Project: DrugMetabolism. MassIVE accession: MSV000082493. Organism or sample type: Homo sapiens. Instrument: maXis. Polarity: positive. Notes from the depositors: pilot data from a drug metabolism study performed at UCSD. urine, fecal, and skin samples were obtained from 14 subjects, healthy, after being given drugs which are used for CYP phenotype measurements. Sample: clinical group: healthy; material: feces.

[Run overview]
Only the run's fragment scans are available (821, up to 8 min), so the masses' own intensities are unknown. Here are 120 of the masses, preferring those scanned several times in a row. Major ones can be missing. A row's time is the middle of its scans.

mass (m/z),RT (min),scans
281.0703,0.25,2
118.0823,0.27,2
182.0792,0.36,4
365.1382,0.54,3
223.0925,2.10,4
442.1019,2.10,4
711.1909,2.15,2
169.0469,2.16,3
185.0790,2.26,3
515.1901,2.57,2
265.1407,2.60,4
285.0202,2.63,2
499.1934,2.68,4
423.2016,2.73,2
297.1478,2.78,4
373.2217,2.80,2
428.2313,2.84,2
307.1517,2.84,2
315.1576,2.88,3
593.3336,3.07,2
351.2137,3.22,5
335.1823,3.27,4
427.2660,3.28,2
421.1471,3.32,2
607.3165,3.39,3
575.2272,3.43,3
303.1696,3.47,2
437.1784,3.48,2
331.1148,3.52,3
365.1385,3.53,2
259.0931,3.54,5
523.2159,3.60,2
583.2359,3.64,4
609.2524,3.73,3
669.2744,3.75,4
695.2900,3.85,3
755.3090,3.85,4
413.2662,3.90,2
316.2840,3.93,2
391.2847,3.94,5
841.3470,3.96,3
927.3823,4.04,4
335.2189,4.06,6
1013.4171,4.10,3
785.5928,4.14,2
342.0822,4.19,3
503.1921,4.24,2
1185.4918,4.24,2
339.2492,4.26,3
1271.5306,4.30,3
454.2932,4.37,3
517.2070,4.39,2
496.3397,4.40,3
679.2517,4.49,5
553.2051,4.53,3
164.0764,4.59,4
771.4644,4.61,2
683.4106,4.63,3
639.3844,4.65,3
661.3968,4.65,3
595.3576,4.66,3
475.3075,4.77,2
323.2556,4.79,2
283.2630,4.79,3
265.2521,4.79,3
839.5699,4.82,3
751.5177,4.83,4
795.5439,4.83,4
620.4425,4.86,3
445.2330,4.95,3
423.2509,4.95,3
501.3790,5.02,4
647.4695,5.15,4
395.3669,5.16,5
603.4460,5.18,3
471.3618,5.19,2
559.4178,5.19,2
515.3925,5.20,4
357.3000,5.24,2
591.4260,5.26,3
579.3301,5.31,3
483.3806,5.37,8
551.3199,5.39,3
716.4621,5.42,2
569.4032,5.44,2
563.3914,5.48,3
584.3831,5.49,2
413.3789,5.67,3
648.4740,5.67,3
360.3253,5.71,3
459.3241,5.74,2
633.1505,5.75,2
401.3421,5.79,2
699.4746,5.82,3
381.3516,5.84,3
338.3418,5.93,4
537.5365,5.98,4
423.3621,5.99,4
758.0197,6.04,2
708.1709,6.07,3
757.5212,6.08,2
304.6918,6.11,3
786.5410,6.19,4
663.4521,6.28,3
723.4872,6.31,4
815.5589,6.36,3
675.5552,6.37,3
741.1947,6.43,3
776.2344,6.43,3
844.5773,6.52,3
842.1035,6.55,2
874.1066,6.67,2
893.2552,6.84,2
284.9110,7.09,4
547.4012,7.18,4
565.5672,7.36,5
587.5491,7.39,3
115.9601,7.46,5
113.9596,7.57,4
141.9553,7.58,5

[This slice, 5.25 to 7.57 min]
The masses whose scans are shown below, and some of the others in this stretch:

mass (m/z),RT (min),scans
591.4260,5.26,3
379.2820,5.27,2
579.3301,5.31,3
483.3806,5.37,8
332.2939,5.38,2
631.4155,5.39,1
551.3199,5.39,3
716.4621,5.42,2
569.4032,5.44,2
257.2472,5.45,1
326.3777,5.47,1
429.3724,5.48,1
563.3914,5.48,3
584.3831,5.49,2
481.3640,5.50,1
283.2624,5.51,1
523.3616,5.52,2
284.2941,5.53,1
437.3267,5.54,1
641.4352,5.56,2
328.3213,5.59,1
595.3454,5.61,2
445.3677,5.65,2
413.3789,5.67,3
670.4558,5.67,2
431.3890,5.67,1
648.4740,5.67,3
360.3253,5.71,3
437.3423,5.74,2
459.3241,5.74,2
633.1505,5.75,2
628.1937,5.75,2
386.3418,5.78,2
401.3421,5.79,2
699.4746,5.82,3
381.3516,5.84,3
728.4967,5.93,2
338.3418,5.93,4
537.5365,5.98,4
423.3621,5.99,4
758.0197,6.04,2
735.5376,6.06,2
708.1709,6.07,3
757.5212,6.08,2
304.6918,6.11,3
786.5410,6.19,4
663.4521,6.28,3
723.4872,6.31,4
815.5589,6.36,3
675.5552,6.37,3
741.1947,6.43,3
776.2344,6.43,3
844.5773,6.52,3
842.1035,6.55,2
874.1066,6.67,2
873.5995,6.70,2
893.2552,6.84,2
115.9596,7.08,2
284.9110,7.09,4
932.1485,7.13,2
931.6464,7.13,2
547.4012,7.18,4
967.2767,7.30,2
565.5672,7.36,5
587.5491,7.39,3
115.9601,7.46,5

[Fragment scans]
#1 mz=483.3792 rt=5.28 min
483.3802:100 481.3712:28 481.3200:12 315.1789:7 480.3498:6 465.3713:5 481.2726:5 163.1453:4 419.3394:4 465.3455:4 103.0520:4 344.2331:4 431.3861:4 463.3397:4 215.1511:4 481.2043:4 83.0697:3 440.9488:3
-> Composition C30H52NaO3+; not identified further. A better scan would help confirm this.

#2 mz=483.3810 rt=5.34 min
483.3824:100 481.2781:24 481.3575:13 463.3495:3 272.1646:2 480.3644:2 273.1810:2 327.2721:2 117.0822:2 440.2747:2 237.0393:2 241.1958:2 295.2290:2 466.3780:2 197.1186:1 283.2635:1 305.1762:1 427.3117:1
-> Ion formula probably C30H52NaO3+. A better scan would help confirm this.

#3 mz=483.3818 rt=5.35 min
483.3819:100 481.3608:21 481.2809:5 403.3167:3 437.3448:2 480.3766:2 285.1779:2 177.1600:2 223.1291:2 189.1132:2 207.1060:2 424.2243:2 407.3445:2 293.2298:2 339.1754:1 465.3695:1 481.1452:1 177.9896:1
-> Ion formula probably C30H52NaO3+. A better scan would help confirm this.

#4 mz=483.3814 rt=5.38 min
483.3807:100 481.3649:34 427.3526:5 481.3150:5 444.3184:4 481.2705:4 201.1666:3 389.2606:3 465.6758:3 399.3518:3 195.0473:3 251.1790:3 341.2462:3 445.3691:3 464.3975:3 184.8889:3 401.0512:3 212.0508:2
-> Ion formula probably C30H52NaO3+. A better scan would help confirm this.

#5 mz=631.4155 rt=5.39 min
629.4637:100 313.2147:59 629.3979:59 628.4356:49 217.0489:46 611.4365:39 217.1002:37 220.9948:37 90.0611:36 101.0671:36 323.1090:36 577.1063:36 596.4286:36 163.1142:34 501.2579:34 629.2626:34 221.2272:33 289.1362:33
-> Ion formula probably C35H60NaO8+. This ion alone may not settle the call.

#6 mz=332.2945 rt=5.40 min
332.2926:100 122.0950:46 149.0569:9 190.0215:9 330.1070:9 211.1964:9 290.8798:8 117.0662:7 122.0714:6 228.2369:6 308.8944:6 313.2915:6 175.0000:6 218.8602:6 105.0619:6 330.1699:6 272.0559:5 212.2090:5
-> Ion formula probably C20H39NNaO+. This ion alone may not settle the call.

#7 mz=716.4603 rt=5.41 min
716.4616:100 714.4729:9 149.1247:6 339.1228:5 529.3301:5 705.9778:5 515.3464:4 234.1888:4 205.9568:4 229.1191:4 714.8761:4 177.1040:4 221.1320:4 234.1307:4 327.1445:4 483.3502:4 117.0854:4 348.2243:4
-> Ion formula probably C34H70NO12S+. A better scan would help confirm this.

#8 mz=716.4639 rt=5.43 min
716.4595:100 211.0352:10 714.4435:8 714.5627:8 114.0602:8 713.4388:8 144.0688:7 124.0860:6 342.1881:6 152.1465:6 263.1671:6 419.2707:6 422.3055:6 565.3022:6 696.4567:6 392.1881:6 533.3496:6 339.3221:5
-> Ion formula probably C34H70NO12S+. A better scan would help confirm this.

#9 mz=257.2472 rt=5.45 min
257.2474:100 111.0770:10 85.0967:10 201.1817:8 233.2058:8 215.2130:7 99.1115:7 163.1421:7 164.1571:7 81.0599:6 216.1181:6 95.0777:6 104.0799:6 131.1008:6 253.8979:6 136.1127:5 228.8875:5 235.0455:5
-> Ion formula probably C16H33O2+.

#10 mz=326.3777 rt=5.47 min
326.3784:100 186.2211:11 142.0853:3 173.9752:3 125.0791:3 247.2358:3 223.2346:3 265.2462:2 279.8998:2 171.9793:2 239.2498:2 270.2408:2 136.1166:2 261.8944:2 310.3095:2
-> [M]+ of C22H48N; a weak lead is Didecyl-dimethylammonium, CCCCCCCCCC[N+](C)(C)CCCCCCCCCC or something close to it.

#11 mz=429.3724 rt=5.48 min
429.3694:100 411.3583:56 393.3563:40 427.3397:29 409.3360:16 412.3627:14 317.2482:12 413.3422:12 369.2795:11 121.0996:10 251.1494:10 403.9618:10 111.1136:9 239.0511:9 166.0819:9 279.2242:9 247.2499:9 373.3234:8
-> Ion formula probably C29H49O2+.

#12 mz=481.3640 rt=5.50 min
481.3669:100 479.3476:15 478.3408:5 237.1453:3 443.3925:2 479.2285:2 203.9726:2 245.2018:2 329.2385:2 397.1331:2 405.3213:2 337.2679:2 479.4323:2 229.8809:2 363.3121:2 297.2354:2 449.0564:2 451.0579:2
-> Ranked ion formulas (unconfirmed): C27H49N2O5+, score 0.09. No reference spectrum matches.

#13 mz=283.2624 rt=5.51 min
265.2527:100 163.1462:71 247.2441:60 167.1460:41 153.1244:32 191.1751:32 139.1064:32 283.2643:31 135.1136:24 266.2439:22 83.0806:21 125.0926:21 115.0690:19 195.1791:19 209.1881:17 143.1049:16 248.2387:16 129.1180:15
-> Composition C18H35O2+; not identified further. Much of the strong signal is not assigned to this ion.

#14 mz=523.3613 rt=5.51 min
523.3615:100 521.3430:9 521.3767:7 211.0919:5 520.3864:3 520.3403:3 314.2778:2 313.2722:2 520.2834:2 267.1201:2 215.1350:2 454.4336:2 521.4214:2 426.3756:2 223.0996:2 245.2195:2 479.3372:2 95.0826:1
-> Ion formula probably C28H52NaO7+. A better scan would help confirm this.

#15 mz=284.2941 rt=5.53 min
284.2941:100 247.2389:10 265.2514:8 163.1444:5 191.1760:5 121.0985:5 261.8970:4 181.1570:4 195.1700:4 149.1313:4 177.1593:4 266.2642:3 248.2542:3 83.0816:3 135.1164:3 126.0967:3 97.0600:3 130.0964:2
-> Ion formula probably C18H38NO+.

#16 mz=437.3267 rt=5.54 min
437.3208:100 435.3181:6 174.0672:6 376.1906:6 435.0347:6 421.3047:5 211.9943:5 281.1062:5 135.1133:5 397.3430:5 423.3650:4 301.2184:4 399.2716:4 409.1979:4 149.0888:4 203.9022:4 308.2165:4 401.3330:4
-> Ion formula probably C24H46NaO5+. This ion alone may not settle the call.

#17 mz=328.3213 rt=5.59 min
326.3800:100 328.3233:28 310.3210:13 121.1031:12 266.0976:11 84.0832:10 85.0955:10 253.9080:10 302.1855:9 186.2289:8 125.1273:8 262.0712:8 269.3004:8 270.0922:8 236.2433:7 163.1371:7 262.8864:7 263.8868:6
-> Ion formula probably C20H42NO2+. A better scan would help confirm this. Much of the strong signal is not assigned to this ion.

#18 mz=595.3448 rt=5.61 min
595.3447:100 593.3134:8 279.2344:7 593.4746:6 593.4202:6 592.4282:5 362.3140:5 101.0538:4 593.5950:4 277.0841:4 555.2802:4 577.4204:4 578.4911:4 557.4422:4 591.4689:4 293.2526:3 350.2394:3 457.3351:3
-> Ion formula probably C30H52NaO10+. This ion alone may not settle the call.

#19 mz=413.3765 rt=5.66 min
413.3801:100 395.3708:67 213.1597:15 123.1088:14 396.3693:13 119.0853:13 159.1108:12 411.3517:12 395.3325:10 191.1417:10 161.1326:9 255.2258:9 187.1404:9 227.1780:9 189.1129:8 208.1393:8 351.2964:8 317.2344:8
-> Composition C29H49O+; not identified further. A better scan would help confirm this.

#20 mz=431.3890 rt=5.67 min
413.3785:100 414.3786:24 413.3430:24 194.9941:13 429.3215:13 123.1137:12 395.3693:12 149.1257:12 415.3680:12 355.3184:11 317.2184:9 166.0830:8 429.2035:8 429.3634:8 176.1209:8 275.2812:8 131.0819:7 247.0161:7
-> Ion formula probably C29H51O2+.

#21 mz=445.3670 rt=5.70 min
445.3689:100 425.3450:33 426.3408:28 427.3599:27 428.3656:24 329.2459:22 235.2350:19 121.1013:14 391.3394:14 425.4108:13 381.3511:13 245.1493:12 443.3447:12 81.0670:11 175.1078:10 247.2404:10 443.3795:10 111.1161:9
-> Ion formula probably C29H49O3+. A better scan would help confirm this.

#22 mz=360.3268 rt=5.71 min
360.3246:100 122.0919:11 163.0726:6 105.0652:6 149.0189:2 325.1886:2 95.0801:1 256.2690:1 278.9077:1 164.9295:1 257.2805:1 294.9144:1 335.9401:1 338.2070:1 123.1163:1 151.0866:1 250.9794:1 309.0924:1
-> Ion formula probably C24H42NO+. A better scan would help confirm this.

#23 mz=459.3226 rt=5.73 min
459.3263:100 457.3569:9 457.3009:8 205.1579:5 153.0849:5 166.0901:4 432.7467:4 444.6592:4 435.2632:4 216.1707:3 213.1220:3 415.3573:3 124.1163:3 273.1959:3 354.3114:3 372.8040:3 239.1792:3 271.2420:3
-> Ion formula probably C30H44NaO2+. This ion alone may not settle the call.

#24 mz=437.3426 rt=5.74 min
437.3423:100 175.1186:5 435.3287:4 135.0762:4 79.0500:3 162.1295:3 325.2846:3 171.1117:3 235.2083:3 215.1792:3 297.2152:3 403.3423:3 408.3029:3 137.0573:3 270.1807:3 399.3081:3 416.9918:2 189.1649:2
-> Ion formula probably C30H45O2+. A better scan would help confirm this.

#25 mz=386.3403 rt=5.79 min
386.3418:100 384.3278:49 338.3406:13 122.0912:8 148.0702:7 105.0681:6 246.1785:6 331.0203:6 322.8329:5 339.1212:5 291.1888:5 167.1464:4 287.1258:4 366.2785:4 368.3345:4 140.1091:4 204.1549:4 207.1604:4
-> Ranked ion formulas (unconfirmed): C26H44NO+, score 0.35. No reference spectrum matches.

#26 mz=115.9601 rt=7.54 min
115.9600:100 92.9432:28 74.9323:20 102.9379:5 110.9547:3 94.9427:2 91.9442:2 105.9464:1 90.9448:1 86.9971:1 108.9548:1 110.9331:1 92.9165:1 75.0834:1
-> Likely inorganic or metal-containing ion. (p = 0.80)

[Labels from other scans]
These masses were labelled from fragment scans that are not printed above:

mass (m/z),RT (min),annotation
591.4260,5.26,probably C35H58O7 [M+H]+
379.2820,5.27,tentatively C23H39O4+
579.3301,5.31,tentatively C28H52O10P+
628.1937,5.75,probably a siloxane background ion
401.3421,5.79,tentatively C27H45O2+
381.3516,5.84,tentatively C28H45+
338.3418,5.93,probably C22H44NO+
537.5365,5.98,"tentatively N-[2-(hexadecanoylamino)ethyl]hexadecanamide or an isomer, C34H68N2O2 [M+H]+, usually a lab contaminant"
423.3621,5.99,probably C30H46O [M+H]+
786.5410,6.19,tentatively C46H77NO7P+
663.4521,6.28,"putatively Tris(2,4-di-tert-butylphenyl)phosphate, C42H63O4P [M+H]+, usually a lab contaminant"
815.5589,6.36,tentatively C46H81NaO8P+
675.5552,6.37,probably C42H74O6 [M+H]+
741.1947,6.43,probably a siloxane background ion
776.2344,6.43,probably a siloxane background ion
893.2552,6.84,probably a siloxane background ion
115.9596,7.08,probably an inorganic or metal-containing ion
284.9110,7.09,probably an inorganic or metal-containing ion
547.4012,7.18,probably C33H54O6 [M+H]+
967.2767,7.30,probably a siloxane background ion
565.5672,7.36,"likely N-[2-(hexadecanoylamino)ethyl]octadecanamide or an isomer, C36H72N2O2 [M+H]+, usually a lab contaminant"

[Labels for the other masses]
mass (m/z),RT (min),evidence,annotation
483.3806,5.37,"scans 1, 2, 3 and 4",probably C30H52NaO3+
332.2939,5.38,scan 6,tentatively C20H39NNaO+
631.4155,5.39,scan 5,tentatively C35H60NaO8+
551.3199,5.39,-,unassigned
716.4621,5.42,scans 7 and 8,"tentatively C34H70NO12S+, in a PEG-type series, so probably a contaminant"
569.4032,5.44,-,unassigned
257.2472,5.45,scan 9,tentatively C16H33O2+
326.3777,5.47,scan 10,"tentatively Didecyl-dimethylammonium or an isomer, C22H48N [M]+, usually a lab contaminant"
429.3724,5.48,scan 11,tentatively C29H49O2+
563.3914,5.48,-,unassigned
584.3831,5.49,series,"probably a PEG-type polymer or detergent, one of a series with steps of C2H4O"
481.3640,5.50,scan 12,unassigned
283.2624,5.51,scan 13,probably C18H35O2+ (the spectrum may be mixed)
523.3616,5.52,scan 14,tentatively C28H52NaO7+
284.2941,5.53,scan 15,tentatively C18H38NO+
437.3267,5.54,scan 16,tentatively C24H46NaO5+
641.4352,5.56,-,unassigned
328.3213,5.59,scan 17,tentatively C20H42NO2+ (the spectrum may be mixed)
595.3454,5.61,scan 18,tentatively C30H52NaO10+
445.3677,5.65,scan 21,tentatively C29H49O3+
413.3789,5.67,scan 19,probably C29H49O+
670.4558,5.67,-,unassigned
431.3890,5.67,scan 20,tentatively C29H51O2+
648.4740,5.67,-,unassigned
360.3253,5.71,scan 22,tentatively C24H42NO+
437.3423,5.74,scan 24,tentatively C30H45O2+
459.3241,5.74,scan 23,tentatively C30H44NaO2+
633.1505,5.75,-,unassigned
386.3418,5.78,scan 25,unassigned
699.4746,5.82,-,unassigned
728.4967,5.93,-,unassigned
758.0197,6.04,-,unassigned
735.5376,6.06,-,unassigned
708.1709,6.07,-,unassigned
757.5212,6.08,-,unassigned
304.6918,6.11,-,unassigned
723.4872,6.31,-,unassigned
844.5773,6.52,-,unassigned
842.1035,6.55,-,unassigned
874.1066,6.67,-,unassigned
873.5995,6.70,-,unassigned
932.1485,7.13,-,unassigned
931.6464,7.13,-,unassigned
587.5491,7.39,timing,"probably [M+Na]+ of the molecule that gives 565.5672 (likely N-[2-(hexadecanoylamino)ethyl]octadecanamide or an isomer), usually a lab contaminant"
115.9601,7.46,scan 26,probably an inorganic or metal-containing ion

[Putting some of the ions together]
- At 7.36 min, 2 masses probably come from one molecule, likely N-[2-(hexadecanoylamino)ethyl]octadecanamide or an isomer (C36H72N2O2), usually a lab contaminant: 565.5672 [M+H]+ and 587.5491 [M+Na]+.